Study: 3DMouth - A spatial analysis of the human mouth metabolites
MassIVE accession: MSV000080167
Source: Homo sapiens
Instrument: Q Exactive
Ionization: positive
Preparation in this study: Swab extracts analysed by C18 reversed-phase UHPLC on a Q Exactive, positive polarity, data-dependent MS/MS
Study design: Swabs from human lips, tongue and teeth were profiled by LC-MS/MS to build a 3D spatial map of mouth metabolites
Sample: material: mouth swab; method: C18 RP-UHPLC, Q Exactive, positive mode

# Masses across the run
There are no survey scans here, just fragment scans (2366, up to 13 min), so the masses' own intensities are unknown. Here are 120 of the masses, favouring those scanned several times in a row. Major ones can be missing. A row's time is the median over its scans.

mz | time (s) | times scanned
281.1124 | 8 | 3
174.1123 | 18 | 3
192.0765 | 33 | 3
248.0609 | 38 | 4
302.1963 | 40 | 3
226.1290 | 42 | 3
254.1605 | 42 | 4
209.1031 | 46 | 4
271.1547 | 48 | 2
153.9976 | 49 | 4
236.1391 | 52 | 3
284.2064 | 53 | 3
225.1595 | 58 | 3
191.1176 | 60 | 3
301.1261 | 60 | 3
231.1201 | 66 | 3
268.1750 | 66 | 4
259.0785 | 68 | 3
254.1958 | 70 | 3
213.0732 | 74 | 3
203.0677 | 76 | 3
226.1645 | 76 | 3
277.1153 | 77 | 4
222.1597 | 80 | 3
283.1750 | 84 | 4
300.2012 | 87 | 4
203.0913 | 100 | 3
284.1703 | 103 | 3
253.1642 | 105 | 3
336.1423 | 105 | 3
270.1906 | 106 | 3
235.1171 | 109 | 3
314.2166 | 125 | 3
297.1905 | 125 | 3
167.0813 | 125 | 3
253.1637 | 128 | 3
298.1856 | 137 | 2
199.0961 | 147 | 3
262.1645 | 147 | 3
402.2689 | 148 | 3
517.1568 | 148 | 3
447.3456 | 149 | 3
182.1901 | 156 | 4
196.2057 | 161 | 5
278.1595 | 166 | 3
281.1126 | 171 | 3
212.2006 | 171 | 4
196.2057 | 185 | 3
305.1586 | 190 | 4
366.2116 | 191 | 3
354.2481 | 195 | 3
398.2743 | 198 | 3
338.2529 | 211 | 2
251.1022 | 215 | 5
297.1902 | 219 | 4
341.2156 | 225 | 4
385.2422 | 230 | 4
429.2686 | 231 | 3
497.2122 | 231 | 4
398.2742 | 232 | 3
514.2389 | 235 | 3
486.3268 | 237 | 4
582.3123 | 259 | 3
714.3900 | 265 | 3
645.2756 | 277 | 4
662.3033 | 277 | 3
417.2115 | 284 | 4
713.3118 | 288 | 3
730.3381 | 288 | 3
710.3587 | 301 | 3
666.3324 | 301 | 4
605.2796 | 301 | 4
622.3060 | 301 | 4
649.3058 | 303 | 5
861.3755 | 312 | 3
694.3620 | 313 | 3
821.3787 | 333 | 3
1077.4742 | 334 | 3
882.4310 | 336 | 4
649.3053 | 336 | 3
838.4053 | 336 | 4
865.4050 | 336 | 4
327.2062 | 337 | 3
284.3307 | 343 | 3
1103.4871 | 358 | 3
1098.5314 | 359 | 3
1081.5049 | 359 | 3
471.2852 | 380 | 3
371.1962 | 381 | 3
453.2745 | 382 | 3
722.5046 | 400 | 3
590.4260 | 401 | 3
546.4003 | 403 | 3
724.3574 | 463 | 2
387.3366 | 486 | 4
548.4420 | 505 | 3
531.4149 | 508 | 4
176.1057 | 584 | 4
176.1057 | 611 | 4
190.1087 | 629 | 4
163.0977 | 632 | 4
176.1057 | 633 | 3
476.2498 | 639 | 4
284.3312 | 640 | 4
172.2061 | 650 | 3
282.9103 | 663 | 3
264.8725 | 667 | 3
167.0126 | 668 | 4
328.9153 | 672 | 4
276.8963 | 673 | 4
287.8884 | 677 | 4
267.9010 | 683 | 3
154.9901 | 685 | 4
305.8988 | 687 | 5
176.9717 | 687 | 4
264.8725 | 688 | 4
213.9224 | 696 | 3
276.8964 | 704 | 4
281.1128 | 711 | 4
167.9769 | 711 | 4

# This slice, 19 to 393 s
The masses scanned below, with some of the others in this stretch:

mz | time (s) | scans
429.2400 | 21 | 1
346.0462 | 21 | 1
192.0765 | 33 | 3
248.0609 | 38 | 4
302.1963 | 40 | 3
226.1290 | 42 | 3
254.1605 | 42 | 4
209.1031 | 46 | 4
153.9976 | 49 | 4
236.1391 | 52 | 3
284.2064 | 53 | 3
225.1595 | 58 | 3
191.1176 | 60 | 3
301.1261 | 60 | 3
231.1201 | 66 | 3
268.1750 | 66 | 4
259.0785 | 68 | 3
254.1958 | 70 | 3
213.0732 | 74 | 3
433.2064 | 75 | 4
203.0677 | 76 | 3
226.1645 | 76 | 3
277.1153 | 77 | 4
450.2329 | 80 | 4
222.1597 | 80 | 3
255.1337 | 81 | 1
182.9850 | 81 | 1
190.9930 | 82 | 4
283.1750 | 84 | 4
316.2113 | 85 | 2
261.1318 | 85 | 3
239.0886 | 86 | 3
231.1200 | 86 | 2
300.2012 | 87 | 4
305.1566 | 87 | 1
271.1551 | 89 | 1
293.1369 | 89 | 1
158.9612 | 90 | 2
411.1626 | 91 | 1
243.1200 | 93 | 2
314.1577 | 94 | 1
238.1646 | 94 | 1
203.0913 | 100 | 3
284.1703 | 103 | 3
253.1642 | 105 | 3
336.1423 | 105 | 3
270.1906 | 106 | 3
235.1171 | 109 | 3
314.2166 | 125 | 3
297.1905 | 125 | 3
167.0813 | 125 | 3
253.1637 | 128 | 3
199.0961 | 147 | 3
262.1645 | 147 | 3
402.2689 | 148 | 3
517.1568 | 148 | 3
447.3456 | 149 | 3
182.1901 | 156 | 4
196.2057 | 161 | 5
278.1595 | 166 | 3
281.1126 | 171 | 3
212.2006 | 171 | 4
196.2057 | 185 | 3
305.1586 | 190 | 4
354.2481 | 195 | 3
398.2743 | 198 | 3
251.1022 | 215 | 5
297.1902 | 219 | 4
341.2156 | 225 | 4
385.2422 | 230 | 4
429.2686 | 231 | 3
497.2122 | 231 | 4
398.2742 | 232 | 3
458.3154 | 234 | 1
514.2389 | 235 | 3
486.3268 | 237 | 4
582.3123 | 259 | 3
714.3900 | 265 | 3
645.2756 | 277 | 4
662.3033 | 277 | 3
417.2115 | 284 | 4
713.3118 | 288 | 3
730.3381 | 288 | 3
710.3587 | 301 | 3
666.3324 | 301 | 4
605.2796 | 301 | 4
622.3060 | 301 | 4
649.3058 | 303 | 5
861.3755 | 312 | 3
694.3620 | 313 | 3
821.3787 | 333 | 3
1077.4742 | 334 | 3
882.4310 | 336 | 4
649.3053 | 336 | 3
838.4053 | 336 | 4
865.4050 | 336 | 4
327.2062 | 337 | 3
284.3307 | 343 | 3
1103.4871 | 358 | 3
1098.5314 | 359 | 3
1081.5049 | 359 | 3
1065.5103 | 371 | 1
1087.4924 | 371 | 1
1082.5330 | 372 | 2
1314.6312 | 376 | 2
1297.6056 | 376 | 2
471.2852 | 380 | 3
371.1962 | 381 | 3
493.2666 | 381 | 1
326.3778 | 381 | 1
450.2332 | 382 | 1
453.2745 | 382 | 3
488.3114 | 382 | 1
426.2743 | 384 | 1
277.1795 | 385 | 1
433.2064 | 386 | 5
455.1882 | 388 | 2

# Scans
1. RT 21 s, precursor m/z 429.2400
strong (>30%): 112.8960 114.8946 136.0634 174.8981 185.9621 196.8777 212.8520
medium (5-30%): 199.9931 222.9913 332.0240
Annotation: Unassigned.

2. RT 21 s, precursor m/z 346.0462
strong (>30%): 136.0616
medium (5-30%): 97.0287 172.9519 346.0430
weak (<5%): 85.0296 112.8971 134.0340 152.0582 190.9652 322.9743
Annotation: Unknown.

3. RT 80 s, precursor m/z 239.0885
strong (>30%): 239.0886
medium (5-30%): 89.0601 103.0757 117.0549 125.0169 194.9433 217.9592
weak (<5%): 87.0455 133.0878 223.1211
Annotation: [M+Na]+ of C10H16O5; best candidate, uncertain: Lactone G (AA-DEG), O=C1CCCCC(=O)OCCOCCO1. Another ion of the same compound would help confirm this.
Annotated peaks: 239.0886 C10H16NaO5+ (precursor) | 117.0549 C5H9O3+ loss of C5H7NaO2 | 103.0757 C5H11O2+ loss of C5H5NaO3 | 89.0601 C4H9O2+ loss of C6H7NaO3 | 87.0455 C4H7O2+ loss of C6H9NaO3

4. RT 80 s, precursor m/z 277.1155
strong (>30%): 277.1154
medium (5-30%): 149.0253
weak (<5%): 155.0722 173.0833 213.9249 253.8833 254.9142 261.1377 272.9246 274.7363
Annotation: [M+Na]+ of C12H18N2O4; a weak lead is Cc1ccc(NC(=O)OCCOCCO)cc1N or something close to it. Class: Benzene and substituted derivatives. Another ion of the same compound would help confirm this.
Annotated peaks: 277.1154 C12H18N2NaO4+ (precursor) | 149.0253 C8H5O3+

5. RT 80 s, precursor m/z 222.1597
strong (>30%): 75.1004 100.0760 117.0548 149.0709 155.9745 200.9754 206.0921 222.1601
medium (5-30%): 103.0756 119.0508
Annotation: C12H20N3O+; most likely C12H19N3O as [M+H]+. No structure assigned. Much of the strong signal is not assigned to this ion.

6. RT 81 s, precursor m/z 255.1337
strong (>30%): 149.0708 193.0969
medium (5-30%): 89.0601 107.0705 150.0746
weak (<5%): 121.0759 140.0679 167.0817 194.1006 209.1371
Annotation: Elutes with scan 4, and the two masses fit one molecule, C12H18N2O4, as [M+Na]+ there and [M+H]+ here. [M+H]+ of C12H18N2O4; a weak lead is Cc1ccc(NC(=O)OCCOCCO)cc1N or something close to it. Class: Benzene and substituted derivatives.
Annotated peaks: 193.0969 C10H13N2O2+ loss of C2H6O2 | 149.0708 C8H9N2O+ loss of C4H10O3 | 121.0759 C7H9N2+ loss of C5H10O4 | 107.0705 C4H11O3+ loss of C8H8N2O | 89.0601 C4H9O2+ loss of C8H10N2O2
Candidates for C12H18N2O4 [M+H]+, with the chance of each: Cc1ccc(NC(=O)OCCOCCO)cc1N, p=0.39 | Cc1ccc(N)cc1NC(=O)OCCOCCO, p=0.21 | Cc1c(N)cccc1NC(=O)OCCOCCO, p=0.15 | other, p=0.25

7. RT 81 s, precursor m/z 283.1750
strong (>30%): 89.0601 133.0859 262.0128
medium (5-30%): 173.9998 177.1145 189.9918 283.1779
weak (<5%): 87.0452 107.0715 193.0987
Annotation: [M+H]+ of C12H26O7; best candidate, uncertain: Hexaethylene glycol, OCCOCCOCCOCCOCCOCCO. Class: Organooxygen compounds.
Annotated peaks: 283.1779 C12H27O7+ (precursor) | 177.1145 C8H17O4+ loss of C4H10O3 | 89.0601 C4H9O2+ loss of C8H18O5 | 87.0452 C4H7O2+
Candidates for C12H26O7 [M+H]+, with the chance of each: Hexaethylene glycol, OCCOCCOCCOCCOCCOCCO, p=0.69 | other, p=0.31

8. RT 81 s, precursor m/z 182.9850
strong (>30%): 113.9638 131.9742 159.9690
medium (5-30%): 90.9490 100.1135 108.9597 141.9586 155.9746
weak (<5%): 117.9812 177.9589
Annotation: Reads as inorganic or metal-containing ion.

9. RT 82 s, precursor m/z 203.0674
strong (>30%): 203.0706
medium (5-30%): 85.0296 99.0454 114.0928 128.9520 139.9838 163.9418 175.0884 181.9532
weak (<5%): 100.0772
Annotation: Tentative composition C12H11O3+. This scan alone may not settle the call.

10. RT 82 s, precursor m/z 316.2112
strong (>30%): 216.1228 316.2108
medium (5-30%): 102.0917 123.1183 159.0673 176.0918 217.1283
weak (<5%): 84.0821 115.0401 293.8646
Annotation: [M+H]+ of C16H29NO5; best candidate, uncertain: COC(=O)CCC(=O)OCCN1C(C)(C)CC(O)CC1(C)C.
Annotated peaks: 316.2108 C16H30NO5+ (precursor) | 216.1228 C10H18NO4+ loss of C6H12O | 176.0918 C7H14NO4+ loss of C9H16O | 123.1183 C9H15+ loss of C7H15NO5 | 115.0401 C5H7O3+ | 102.0917 C5H12NO+ | 84.0821 C5H10N+
Candidates for C16H29NO5 [M+H]+, with the chance of each: COC(=O)CCC(=O)OCCN1C(C)(C)CC(O)CC1(C)C, p=0.63 | C=C(CC(=O)OC)OOCCN1C(C)(C)CC(O)CC1(C)C, p=0.06 | COC(=O)CCC(=O)OCCN1C(C)(C)CCC(O)C1(C)C, p=0.03 | other, p=0.28

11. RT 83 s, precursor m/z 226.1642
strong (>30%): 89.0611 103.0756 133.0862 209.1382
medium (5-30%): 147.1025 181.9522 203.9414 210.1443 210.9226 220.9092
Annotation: Likely COCCOCCOCCOCCO (C9H20O5, [M+NH4]+). Class: Organooxygen compounds.
Annotated peaks: 209.1382 C9H21O5+ loss of NH3 | 147.1025 C7H15O3+ | 103.0756 C5H11O2+ | 89.0611 C4H9O2+
Candidates for C9H20O5 [M+NH4]+, with the chance of each: COCCOCCOCCOCCO, p=0.80 | other, p=0.20

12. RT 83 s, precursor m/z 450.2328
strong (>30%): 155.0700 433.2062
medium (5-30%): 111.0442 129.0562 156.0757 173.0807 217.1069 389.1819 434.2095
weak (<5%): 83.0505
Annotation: Likely 1,4,7,14,17,20-hexaoxacyclohexacosane-8,13,21,26-tetrone, O=C1CCCCC(=O)OCCOCCOC(=O)CCCCC(=O)OCCOCCO1 (C20H32O10, [M+NH4]+). Class: Carboxylic acids and derivatives.
Annotated peaks: 433.2062 C20H33O10+ loss of NH3 | 389.1819 C18H29O9+ loss of C2H7NO | 217.1069 C10H17O5+ | 173.0807 C8H13O4+ | 129.0562 C6H9O3+ | 111.0442 C6H7O2+
Candidates for C20H32O10 [M+NH4]+, with the chance of each: 1,4,7,14,17,20-hexaoxacyclohexacosane-8,13,21,26-tetrone, O=C1CCCCC(=O)OCCOCCOC(=O)CCCCC(=O)OCCOCCO1, p=0.74 | other, p=0.26

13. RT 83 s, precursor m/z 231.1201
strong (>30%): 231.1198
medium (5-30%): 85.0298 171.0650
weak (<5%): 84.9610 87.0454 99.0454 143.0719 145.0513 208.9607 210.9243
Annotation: C9H20NaO5+; most likely C9H20O5 as [M+Na]+. No structure assigned.
Annotated peaks: 231.1198 C9H20NaO5+ (precursor) | 171.0650 C6H12NaO4+ loss of C3H8O | 143.0719 C7H11O3+ | 99.0454 C5H7O2+ | 87.0454 C4H7O2+ | 85.0298 C4H5O2+
Candidates for C9H20O5 [M+Na]+, with the chance of each: COCCOCCOCCOCCO, p=0.32 | other, p=0.68

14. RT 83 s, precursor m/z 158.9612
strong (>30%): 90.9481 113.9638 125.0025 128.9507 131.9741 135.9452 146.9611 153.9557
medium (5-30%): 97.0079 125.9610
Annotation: Reads as inorganic or metal-containing ion.

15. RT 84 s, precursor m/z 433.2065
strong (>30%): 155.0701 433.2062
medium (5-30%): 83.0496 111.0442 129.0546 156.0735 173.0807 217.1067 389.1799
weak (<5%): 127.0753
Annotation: [M+H]+ of C20H32O10; best candidate, uncertain: 1,4,7,14,17,20-hexaoxacyclohexacosane-8,13,21,26-tetrone, O=C1CCCCC(=O)OCCOCCOC(=O)CCCCC(=O)OCCOCCO1. Class: Carboxylic acids and derivatives.
Annotated peaks: 433.2062 C20H33O10+ (precursor) | 389.1799 C18H29O9+ loss of C2H4O | 217.1067 C10H17O5+ | 173.0807 C8H13O4+ | 129.0546 C6H9O3+ | 127.0753 C7H11O2+ | 111.0442 C6H7O2+ | 83.0496 C5H7O+
Candidates for C20H32O10 [M+H]+, with the chance of each: 1,4,7,14,17,20-hexaoxacyclohexacosane-8,13,21,26-tetrone, O=C1CCCCC(=O)OCCOCCOC(=O)CCCCC(=O)OCCOCCO1, p=0.67 | other, p=0.33

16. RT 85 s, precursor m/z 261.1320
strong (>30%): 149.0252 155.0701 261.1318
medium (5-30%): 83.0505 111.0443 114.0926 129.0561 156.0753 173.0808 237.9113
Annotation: Probably not a sample metabolite as such: magnesium adduct ion, MgC12H19N3O2+.

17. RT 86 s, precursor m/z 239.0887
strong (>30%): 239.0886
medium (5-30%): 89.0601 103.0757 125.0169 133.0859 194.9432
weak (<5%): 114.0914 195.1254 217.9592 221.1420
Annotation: Composition C10H16NaO5+; not identified further. Another ion of the same compound would help confirm this.

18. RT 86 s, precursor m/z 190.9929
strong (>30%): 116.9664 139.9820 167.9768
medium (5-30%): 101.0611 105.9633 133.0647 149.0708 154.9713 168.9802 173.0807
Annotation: Reads as inorganic or metal-containing ion.

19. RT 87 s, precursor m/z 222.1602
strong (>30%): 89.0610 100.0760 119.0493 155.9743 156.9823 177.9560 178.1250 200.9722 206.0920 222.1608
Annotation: C12H20N3O+; most likely C12H19N3O as [M+H]+. No structure assigned. Much of the strong signal is not assigned to this ion.

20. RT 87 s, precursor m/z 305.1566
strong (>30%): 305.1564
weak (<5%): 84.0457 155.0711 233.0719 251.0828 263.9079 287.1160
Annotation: Comes out with scan 7, and together they fit one molecule, C12H26O7, as [M+H]+ there and [M+Na]+ here. The ion is then C12H26NaO7+.

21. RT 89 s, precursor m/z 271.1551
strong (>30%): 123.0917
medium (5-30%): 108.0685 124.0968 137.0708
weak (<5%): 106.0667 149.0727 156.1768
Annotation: Tentative composition C15H19N4O+.
Annotated peaks: 149.0727 C8H9N2O+ loss of C7H10N2 | 137.0708 C7H9N2O+ loss of C8H10N2 | 123.0917 C7H11N2+ loss of C8H8N2O | 106.0667 C7H8N+ loss of C8H11N3O
Candidates for C15H18N4O [M+H]+, with the chance of each: 1,3-bis(5-amino-2-methylphenyl)urea, Cc1ccc(N)cc1NC(=O)Nc1cc(N)ccc1C, p=0.23 | 1,3-bis(3-amino-4-methylphenyl)urea, Cc1ccc(NC(=O)Nc2ccc(C)c(N)c2)cc1N, p=0.07 | other, p=0.70

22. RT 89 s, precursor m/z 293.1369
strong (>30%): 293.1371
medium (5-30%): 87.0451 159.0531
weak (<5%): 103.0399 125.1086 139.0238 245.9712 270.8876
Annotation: C15H18N4NaO+; most likely C15H18N4O as [M+Na]+. No structure assigned. Class: Benzene and substituted derivatives. Another ion of the same compound would help confirm this.
Annotated peaks: 293.1371 C15H18N4NaO+ (precursor) | 159.0531 C7H8N2NaO+ loss of C8H10N2 | 125.1086 C7H13N2+ loss of C8H5N2NaO

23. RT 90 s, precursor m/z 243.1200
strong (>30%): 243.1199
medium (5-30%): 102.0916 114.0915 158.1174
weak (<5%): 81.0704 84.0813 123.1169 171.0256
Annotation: Composition C10H20NaO5+; not identified further. Another ion of the same compound would help confirm this.

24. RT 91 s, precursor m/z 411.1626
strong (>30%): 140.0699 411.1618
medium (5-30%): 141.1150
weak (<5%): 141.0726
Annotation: Composition C18H28NaO9+; not identified further. Another ion of the same compound would help confirm this.

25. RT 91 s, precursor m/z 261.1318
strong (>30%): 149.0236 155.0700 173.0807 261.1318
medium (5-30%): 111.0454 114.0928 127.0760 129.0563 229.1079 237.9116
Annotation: Probably not a sample metabolite as such: magnesium adduct ion, MgC12H19N3O2+.

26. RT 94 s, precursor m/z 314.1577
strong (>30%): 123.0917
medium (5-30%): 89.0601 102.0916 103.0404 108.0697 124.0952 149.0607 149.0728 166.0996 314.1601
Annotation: Tentative composition C16H20N5O2+. Another ion of the same compound would help confirm this.
Annotated peaks: 314.1601 C16H20N5O2+ (precursor) | 149.0728 C8H9N2O+ loss of C8H11N3O | 149.0607 C9H9O2+ loss of C7H11N5 | 123.0917 C7H11N2+ loss of C9H9N3O2 | 102.0916 C5H12NO+

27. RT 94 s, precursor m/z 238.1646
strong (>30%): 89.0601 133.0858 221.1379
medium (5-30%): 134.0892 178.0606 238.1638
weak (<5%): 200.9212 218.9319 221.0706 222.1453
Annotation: [M+NH4]+ of C10H20O5; best candidate, uncertain: 15-Crown-5, C1COCCOCCOCCOCCO1. Class: Organooxygen compounds.
Annotated peaks: 238.1638 C10H24NO5+ (precursor) | 221.1379 C10H21O5+ loss of NH3 | 89.0601 C4H9O2+ loss of C6H15NO3
Candidates, with the chance of each: 15-Crown-5, C1COCCOCCOCCOCCO1 as [M+NH4]+, p=0.59 | 2-[2-[2-[2-(2-aminoethoxy)ethoxy]ethoxy]ethoxy]ethanol, NCCOCCOCCOCCOCCO as [M+H]+, p=0.05 | other, p=0.36

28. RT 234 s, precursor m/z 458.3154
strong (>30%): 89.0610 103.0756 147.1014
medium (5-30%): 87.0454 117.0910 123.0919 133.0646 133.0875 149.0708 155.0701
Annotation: Fragments with one fitting formula: 89.0610 C4H9O2+, 87.0454 C4H7O2+.

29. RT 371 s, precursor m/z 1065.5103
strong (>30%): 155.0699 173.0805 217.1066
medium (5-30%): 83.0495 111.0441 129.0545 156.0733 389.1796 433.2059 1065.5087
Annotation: Tentative composition C50H81O24+.
Annotated peaks: 1065.5087 C50H81O24+ (precursor) | 217.1066 C10H17O5+ | 173.0805 C8H13O4+ | 129.0545 C6H9O3+ | 111.0441 C6H7O2+ | 83.0495 C5H7O+

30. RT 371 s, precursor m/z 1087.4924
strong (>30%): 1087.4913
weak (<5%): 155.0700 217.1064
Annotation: Tentative composition C50H80NaO24+. Another ion of the same compound would help confirm this.

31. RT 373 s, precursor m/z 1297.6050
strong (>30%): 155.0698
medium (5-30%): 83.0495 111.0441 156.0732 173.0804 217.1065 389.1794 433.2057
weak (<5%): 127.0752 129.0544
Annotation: Tentative composition C60H97O30+.
Annotated peaks: 217.1065 C10H17O5+ | 173.0804 C8H13O4+ | 129.0544 C6H9O3+ | 127.0752 C7H11O2+ | 111.0441 C6H7O2+ | 83.0495 C5H7O+

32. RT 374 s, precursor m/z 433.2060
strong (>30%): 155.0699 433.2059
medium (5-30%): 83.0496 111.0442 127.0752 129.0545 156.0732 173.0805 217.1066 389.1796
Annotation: [M+H]+ of C20H32O10; best candidate, uncertain: 1,4,7,14,17,20-hexaoxacyclohexacosane-8,13,21,26-tetrone, O=C1CCCCC(=O)OCCOCCOC(=O)CCCCC(=O)OCCOCCO1. Class: Carboxylic acids and derivatives.
Annotated peaks: 433.2059 C20H33O10+ (precursor) | 389.1796 C18H29O9+ loss of C2H4O | 217.1066 C10H17O5+ | 173.0805 C8H13O4+ | 129.0545 C6H9O3+ | 127.0752 C7H11O2+ | 111.0442 C6H7O2+ | 83.0496 C5H7O+
Candidates for C20H32O10 [M+H]+, with the chance of each: 1,4,7,14,17,20-hexaoxacyclohexacosane-8,13,21,26-tetrone, O=C1CCCCC(=O)OCCOCCOC(=O)CCCCC(=O)OCCOCCO1, p=0.67 | other, p=0.33

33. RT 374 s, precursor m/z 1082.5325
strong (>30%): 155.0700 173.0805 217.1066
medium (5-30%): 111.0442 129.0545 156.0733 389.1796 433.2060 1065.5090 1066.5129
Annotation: Tentative composition C50H84NO24+. Another ion of the same compound would help confirm this.
Annotated peaks: 1066.5129 C49H80NO24+ loss of CH4 | 1065.5090 C50H81O24+ loss of NH3 | 217.1066 C10H17O5+ | 173.0805 C8H13O4+ | 129.0545 C6H9O3+ | 111.0442 C6H7O2+

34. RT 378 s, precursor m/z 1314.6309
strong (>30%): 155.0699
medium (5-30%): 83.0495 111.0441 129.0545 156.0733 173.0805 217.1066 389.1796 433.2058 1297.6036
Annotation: C60H100NO30+; most likely C30H48O15 as [2M+NH4]+. No structure assigned. Class: Carboxylic acids and derivatives. Another ion of the same compound would help confirm this.
Annotated peaks: 1297.6036 C60H97O30+ loss of NH3 | 217.1066 C10H17O5+ | 173.0805 C8H13O4+ | 129.0545 C6H9O3+ | 111.0441 C6H7O2+ | 83.0495 C5H7O+

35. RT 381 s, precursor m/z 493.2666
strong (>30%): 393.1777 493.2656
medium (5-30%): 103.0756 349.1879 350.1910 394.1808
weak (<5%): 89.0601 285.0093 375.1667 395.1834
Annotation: C27H38N2NaO5+; most likely C27H38N2O5 as [M+Na]+. No structure assigned. Another ion of the same compound would help confirm this.
Annotated peaks: 493.2656 C27H38N2NaO5+ (precursor) | 393.1777 C21H26N2NaO4+ loss of C6H12O | 103.0756 C5H11O2+

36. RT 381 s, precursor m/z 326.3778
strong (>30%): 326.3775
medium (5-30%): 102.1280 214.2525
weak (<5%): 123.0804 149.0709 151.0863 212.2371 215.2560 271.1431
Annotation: Tentative composition C22H48N+.
Annotated peaks: 326.3775 C22H48N+ (precursor) | 214.2525 C14H32N+ loss of C8H16 | 212.2371 C14H30N+ loss of C8H18 | 102.1280 C6H16N+

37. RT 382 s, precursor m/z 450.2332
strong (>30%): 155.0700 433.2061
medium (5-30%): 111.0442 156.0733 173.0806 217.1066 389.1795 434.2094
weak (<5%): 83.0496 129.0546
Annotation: Likely 1,4,7,14,17,20-hexaoxacyclohexacosane-8,13,21,26-tetrone, O=C1CCCCC(=O)OCCOCCOC(=O)CCCCC(=O)OCCOCCO1 (C20H32O10, [M+NH4]+). Class: Carboxylic acids and derivatives.
Annotated peaks: 433.2061 C20H33O10+ loss of NH3 | 389.1795 C18H29O9+ loss of C2H7NO | 217.1066 C10H17O5+ | 173.0806 C8H13O4+ | 129.0546 C6H9O3+ | 111.0442 C6H7O2+ | 83.0496 C5H7O+
Candidates for C20H32O10 [M+NH4]+, with the chance of each: 1,4,7,14,17,20-hexaoxacyclohexacosane-8,13,21,26-tetrone, O=C1CCCCC(=O)OCCOCCOC(=O)CCCCC(=O)OCCOCCO1, p=0.74 | other, p=0.26

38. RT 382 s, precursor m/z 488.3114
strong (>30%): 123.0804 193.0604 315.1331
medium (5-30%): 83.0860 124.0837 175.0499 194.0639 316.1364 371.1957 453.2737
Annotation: Comes out with scan 35, and together they fit one molecule, C27H38N2O5, as [M+Na]+ there and [M+NH4]+ here. So this ion is probably C27H42N3O5+.
Annotated peaks: 453.2737 C27H37N2O4+ loss of H2O + NH3 | 371.1957 C21H27N2O4+ loss of C6H15NO | 315.1331 C17H19N2O4+ loss of C10H23NO | 193.0604 C9H9N2O3+ | 175.0499 C9H7N2O2+ | 123.0804 C8H11O+ | 83.0860 C6H11+

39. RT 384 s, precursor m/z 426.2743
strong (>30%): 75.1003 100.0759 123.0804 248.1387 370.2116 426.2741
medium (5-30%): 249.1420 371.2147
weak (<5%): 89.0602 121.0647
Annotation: Tentative composition C25H36N3O3+.
Annotated peaks: 426.2741 C25H36N3O3+ (precursor) | 370.2116 C21H28N3O3+ loss of C4H8 | 248.1387 C13H18N3O2+ loss of C12H18O | 123.0804 C8H11O+ | 121.0647 C8H9O+ | 100.0759 C5H10NO+

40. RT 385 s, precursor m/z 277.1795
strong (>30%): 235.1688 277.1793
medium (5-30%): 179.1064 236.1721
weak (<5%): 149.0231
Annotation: C17H25O3+; most likely C17H24O3 as [M+H]+. No structure assigned.
Annotated peaks: 277.1793 C17H25O3+ (precursor) | 235.1688 C15H23O2+ loss of C2H2O | 179.1064 C11H15O2+ loss of C6H10O
Candidates for C17H24O3 [M+H]+, with the chance of each: (3,6-ditert-butyl-2-formylphenyl) acetate, CC(=O)Oc1c(C(C)(C)C)ccc(C(C)(C)C)c1C=O, p=0.09 | (2,6-ditert-butyl-4-formylphenyl) acetate, CC(=O)Oc1c(C(C)(C)C)cc(C=O)cc1C(C)(C)C, p=0.04 | CC(=O)OC=C1C=C(C(C)(C)C)C(=O)C(C(C)(C)C)=C1, p=0.03 | other, p=0.84

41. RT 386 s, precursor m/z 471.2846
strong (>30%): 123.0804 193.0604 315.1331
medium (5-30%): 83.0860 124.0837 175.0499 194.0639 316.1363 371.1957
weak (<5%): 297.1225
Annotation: Appears at about the same time as scan 35, and the two masses fit one molecule, C27H38N2O5, as [M+Na]+ there and [M+H]+ here. So this ion is probably C27H39N2O5+.
Annotated peaks: 371.1957 C21H27N2O4+ loss of C6H12O | 315.1331 C17H19N2O4+ loss of C10H20O | 297.1225 C17H17N2O3+ loss of C10H22O2 | 193.0604 C9H9N2O3+ | 175.0499 C9H7N2O2+ | 123.0804 C8H11O+ | 83.0860 C6H11+

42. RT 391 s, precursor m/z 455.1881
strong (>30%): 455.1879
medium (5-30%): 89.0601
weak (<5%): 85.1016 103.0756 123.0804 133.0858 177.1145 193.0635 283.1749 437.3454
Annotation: [M+Na]+ of C20H32O10; best candidate, uncertain: 1,4,7,14,17,20-hexaoxacyclohexacosane-8,13,21,26-tetrone, O=C1CCCCC(=O)OCCOCCOC(=O)CCCCC(=O)OCCOCCO1. Class: Carboxylic acids and derivatives. Another ion of the same compound would help confirm this.
Annotated peaks: 455.1879 C20H32NaO10+ (precursor) | 283.1749 C12H27O7+ loss of C8H5NaO3 | 177.1145 C8H17O4+ | 123.0804 C8H11O+ | 103.0756 C5H11O2+ | 89.0601 C4H9O2+ | 85.1016 C6H13+

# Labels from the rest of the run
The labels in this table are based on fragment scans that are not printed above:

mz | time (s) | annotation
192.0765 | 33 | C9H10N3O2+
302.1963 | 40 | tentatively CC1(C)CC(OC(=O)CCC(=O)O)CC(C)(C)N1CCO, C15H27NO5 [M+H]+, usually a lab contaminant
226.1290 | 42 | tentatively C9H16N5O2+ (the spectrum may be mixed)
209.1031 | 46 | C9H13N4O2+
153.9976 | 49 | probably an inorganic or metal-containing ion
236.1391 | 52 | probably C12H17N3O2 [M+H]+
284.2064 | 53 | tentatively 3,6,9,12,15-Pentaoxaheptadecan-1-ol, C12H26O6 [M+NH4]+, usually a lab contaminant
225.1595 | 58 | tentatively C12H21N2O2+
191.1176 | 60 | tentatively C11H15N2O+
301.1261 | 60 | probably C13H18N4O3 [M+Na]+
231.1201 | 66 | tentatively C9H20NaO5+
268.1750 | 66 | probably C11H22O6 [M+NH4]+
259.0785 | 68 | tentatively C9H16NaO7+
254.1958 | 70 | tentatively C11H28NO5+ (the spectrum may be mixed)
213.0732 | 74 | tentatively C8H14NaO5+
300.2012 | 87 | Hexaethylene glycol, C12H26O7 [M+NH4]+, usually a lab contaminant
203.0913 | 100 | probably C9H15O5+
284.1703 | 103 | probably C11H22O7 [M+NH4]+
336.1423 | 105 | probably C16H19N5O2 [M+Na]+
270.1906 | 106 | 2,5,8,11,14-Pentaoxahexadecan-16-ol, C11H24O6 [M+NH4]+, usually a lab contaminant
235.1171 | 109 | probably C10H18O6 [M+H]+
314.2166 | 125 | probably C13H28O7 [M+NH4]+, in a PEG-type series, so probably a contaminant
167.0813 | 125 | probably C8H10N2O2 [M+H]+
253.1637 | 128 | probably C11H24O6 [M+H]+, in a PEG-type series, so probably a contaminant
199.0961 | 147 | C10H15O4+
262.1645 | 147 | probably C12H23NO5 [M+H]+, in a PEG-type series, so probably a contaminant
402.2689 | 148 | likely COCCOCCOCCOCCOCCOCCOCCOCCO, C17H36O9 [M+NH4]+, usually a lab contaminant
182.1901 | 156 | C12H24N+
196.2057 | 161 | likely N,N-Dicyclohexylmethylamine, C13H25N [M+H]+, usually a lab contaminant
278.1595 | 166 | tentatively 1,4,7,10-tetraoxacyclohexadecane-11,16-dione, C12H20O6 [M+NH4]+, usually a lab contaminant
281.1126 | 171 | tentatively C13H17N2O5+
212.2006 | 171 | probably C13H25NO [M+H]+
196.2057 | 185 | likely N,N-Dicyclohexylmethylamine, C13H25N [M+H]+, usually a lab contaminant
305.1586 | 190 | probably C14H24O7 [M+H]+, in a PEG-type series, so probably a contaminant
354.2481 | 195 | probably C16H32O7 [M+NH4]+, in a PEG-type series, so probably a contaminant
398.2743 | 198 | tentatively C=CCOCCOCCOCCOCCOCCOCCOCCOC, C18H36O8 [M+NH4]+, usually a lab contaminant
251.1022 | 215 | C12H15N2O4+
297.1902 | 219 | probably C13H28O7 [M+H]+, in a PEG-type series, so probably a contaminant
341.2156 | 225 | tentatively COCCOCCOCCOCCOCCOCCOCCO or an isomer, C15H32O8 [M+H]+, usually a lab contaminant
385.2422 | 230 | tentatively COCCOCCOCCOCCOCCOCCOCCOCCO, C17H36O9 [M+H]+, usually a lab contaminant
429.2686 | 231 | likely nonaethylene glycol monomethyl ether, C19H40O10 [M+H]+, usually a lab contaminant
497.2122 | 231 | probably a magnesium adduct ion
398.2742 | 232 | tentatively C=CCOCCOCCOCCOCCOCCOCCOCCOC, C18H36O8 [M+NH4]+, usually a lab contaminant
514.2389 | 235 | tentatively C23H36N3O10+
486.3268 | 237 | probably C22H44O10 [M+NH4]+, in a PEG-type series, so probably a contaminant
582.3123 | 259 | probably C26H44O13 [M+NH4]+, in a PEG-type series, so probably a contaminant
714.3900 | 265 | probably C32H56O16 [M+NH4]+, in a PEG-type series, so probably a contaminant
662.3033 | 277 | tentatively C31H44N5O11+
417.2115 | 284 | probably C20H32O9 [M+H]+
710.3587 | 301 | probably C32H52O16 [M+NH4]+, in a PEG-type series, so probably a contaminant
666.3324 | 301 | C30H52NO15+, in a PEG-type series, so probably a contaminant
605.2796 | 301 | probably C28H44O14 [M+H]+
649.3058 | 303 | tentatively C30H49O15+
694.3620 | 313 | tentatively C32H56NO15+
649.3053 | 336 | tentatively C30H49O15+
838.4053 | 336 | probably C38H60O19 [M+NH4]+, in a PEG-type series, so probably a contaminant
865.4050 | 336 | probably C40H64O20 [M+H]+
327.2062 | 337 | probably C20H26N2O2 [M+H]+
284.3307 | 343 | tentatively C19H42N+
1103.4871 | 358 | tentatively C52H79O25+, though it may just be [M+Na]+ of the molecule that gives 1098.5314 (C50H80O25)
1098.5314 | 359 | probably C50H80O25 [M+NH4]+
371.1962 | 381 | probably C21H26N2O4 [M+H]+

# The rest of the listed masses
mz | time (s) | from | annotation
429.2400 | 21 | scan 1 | unknown
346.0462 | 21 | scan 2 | unknown
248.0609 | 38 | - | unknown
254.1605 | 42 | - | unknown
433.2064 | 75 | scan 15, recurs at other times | tentatively 1,4,7,14,17,20-hexaoxacyclohexacosane-8,13,21,26-tetrone, C20H32O10 [M+H]+, usually a lab contaminant (perhaps background, or a peak's tail)
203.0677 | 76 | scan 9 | tentatively C12H11O3+
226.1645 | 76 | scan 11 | likely COCCOCCOCCOCCO, C9H20O5 [M+NH4]+, usually a lab contaminant
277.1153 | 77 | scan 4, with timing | probably [M+Na]+ of the molecule that gives 255.1337 (tentatively Cc1ccc(NC(=O)OCCOCCO)cc1N or an isomer)
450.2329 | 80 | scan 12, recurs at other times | likely 1,4,7,14,17,20-hexaoxacyclohexacosane-8,13,21,26-tetrone, C20H32O10 [M+NH4]+, usually a lab contaminant (perhaps background, or a peak's tail)
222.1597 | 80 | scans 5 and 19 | probably C12H19N3O [M+H]+ (the spectrum may be mixed)
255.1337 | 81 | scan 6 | tentatively Cc1ccc(NC(=O)OCCOCCO)cc1N or an isomer, C12H18N2O4 [M+H]+
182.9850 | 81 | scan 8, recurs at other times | probably an inorganic or metal-containing ion (perhaps background, or a peak's tail)
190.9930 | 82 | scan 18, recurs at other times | probably an inorganic or metal-containing ion (perhaps background, or a peak's tail)
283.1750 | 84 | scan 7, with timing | probably [M+H]+ of the molecule that gives 300.2012 (Hexaethylene glycol), usually a lab contaminant
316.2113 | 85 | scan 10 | tentatively COC(=O)CCC(=O)OCCN1C(C)(C)CC(O)CC1(C)C, C16H29NO5 [M+H]+, usually a lab contaminant
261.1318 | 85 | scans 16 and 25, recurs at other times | probably a magnesium adduct ion (perhaps background, or a peak's tail)
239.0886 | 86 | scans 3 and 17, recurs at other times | tentatively Lactone G (AA-DEG), C10H16O5 [M+Na]+, usually a lab contaminant (perhaps background, or a peak's tail)
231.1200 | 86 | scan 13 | probably C9H20O5 [M+Na]+
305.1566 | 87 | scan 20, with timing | probably [M+Na]+ of the molecule that gives 300.2012 (Hexaethylene glycol), usually a lab contaminant
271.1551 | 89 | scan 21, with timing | probably [M+H]+ of the molecule that gives 293.1369 (C15H18N4O)
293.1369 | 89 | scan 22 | probably C15H18N4O [M+Na]+
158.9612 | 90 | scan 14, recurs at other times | probably an inorganic or metal-containing ion (perhaps background, or a peak's tail)
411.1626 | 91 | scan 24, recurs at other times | probably C18H28NaO9+ (perhaps background, or a peak's tail)
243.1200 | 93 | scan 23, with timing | probably [M+Na]+ of the molecule that gives 238.1646 (tentatively 15-Crown-5), usually a lab contaminant
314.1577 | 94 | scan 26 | tentatively C16H20N5O2+
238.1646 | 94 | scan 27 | tentatively 15-Crown-5, C10H20O5 [M+NH4]+, usually a lab contaminant
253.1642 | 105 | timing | probably [M+H]+ of the molecule that gives 270.1906 (2,5,8,11,14-Pentaoxahexadecan-16-ol), usually a lab contaminant
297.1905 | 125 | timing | probably [M+H]+ of the molecule that gives 314.2166 (C13H28O7), in a PEG-type series, so probably a contaminant
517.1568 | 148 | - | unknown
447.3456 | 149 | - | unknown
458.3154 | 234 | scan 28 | unknown
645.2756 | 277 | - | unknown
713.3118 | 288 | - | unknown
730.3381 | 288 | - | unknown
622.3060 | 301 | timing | probably [M+NH4]+ of the molecule that gives 605.2796 (C28H44O14)
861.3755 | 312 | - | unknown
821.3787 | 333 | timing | probably [M+H]+ of the molecule that gives 838.4053 (C38H60O19), in a PEG-type series, so probably a contaminant
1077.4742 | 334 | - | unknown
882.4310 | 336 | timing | probably [M+NH4]+ of the molecule that gives 865.4050 (C40H64O20)
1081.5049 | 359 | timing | probably [M+H]+ of the molecule that gives 1098.5314 (C50H80O25)
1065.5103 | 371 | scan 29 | tentatively C50H81O24+
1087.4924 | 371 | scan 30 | tentatively C50H80NaO24+
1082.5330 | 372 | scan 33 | tentatively C50H84NO24+
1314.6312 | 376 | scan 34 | probably C30H48O15 [2M+NH4]+
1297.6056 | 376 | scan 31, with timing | probably [2M+H]+ of the molecule that gives 1314.6312 (C30H48O15)
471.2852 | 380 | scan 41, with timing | probably [M+H]+ of the molecule that gives 488.3114 (C27H38N2O5)
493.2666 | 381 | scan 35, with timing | probably [M+Na]+ of the molecule that gives 488.3114 (C27H38N2O5)
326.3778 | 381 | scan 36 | tentatively C22H48N+
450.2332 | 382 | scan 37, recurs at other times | likely 1,4,7,14,17,20-hexaoxacyclohexacosane-8,13,21,26-tetrone, C20H32O10 [M+NH4]+, usually a lab contaminant (perhaps background, or a peak's tail)
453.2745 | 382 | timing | probably [M+H-H2O]+ of the molecule that gives 488.3114 (C27H38N2O5)
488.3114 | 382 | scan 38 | probably C27H38N2O5 [M+NH4]+
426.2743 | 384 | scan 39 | tentatively C25H36N3O3+
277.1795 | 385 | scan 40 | probably C17H24O3 [M+H]+
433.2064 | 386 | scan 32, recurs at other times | tentatively 1,4,7,14,17,20-hexaoxacyclohexacosane-8,13,21,26-tetrone, C20H32O10 [M+H]+, usually a lab contaminant (perhaps background, or a peak's tail)
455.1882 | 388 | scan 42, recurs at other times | tentatively 1,4,7,14,17,20-hexaoxacyclohexacosane-8,13,21,26-tetrone, C20H32O10 [M+Na]+, usually a lab contaminant (perhaps background, or a peak's tail)

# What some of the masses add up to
- At 81 s, 2 masses probably come from one molecule, tentatively Cc1ccc(NC(=O)OCCOCCO)cc1N or an isomer (C12H18N2O4): 255.1337 [M+H]+ and 277.1153 [M+Na]+.
- At 87 s, 3 masses probably come from one molecule, Hexaethylene glycol (C12H26O7), usually a lab contaminant: 300.2012 [M+NH4]+, 283.1750 [M+H]+ and 305.1566 [M+Na]+.
- At 89 s, 2 masses probably come from one molecule, C15H18N4O: 293.1369 [M+Na]+ and 271.1551 [M+H]+.
- At 94 s, 2 masses probably come from one molecule, tentatively 15-Crown-5 (C10H20O5), usually a lab contaminant: 238.1646 [M+NH4]+ and 243.1200 [M+Na]+.
- At 106 s, 2 masses probably come from one molecule, 2,5,8,11,14-Pentaoxahexadecan-16-ol (C11H24O6), usually a lab contaminant: 270.1906 [M+NH4]+ and 253.1642 [M+H]+.
- At 125 s, 2 masses probably come from one molecule, C13H28O7, in a PEG-type series, so probably a contaminant: 314.2166 [M+NH4]+ and 297.1905 [M+H]+.
- At 301 s, 2 masses probably come from one molecule, C28H44O14: 605.2796 [M+H]+ and 622.3060 [M+NH4]+.
- At 336 s, 2 masses probably come from one molecule, C38H60O19, in a PEG-type series, so probably a contaminant: 838.4053 [M+NH4]+ and 821.3787 [M+H]+.
- At 336 s, 2 masses probably come from one molecule, C40H64O20: 865.4050 [M+H]+ and 882.4310 [M+NH4]+.
- At 359 s, 2 masses probably come from one molecule, C50H80O25: 1098.5314 [M+NH4]+ and 1081.5049 [M+H]+.
- At 376 s, 2 masses probably come from one molecule, C30H48O15: 1314.6312 [2M+NH4]+ and 1297.6056 [2M+H]+.
- At 382 s, 4 masses probably come from one molecule, C27H38N2O5: 488.3114 [M+NH4]+, 471.2852 [M+H]+, 493.2666 [M+Na]+ and 453.2745 [M+H-H2O]+.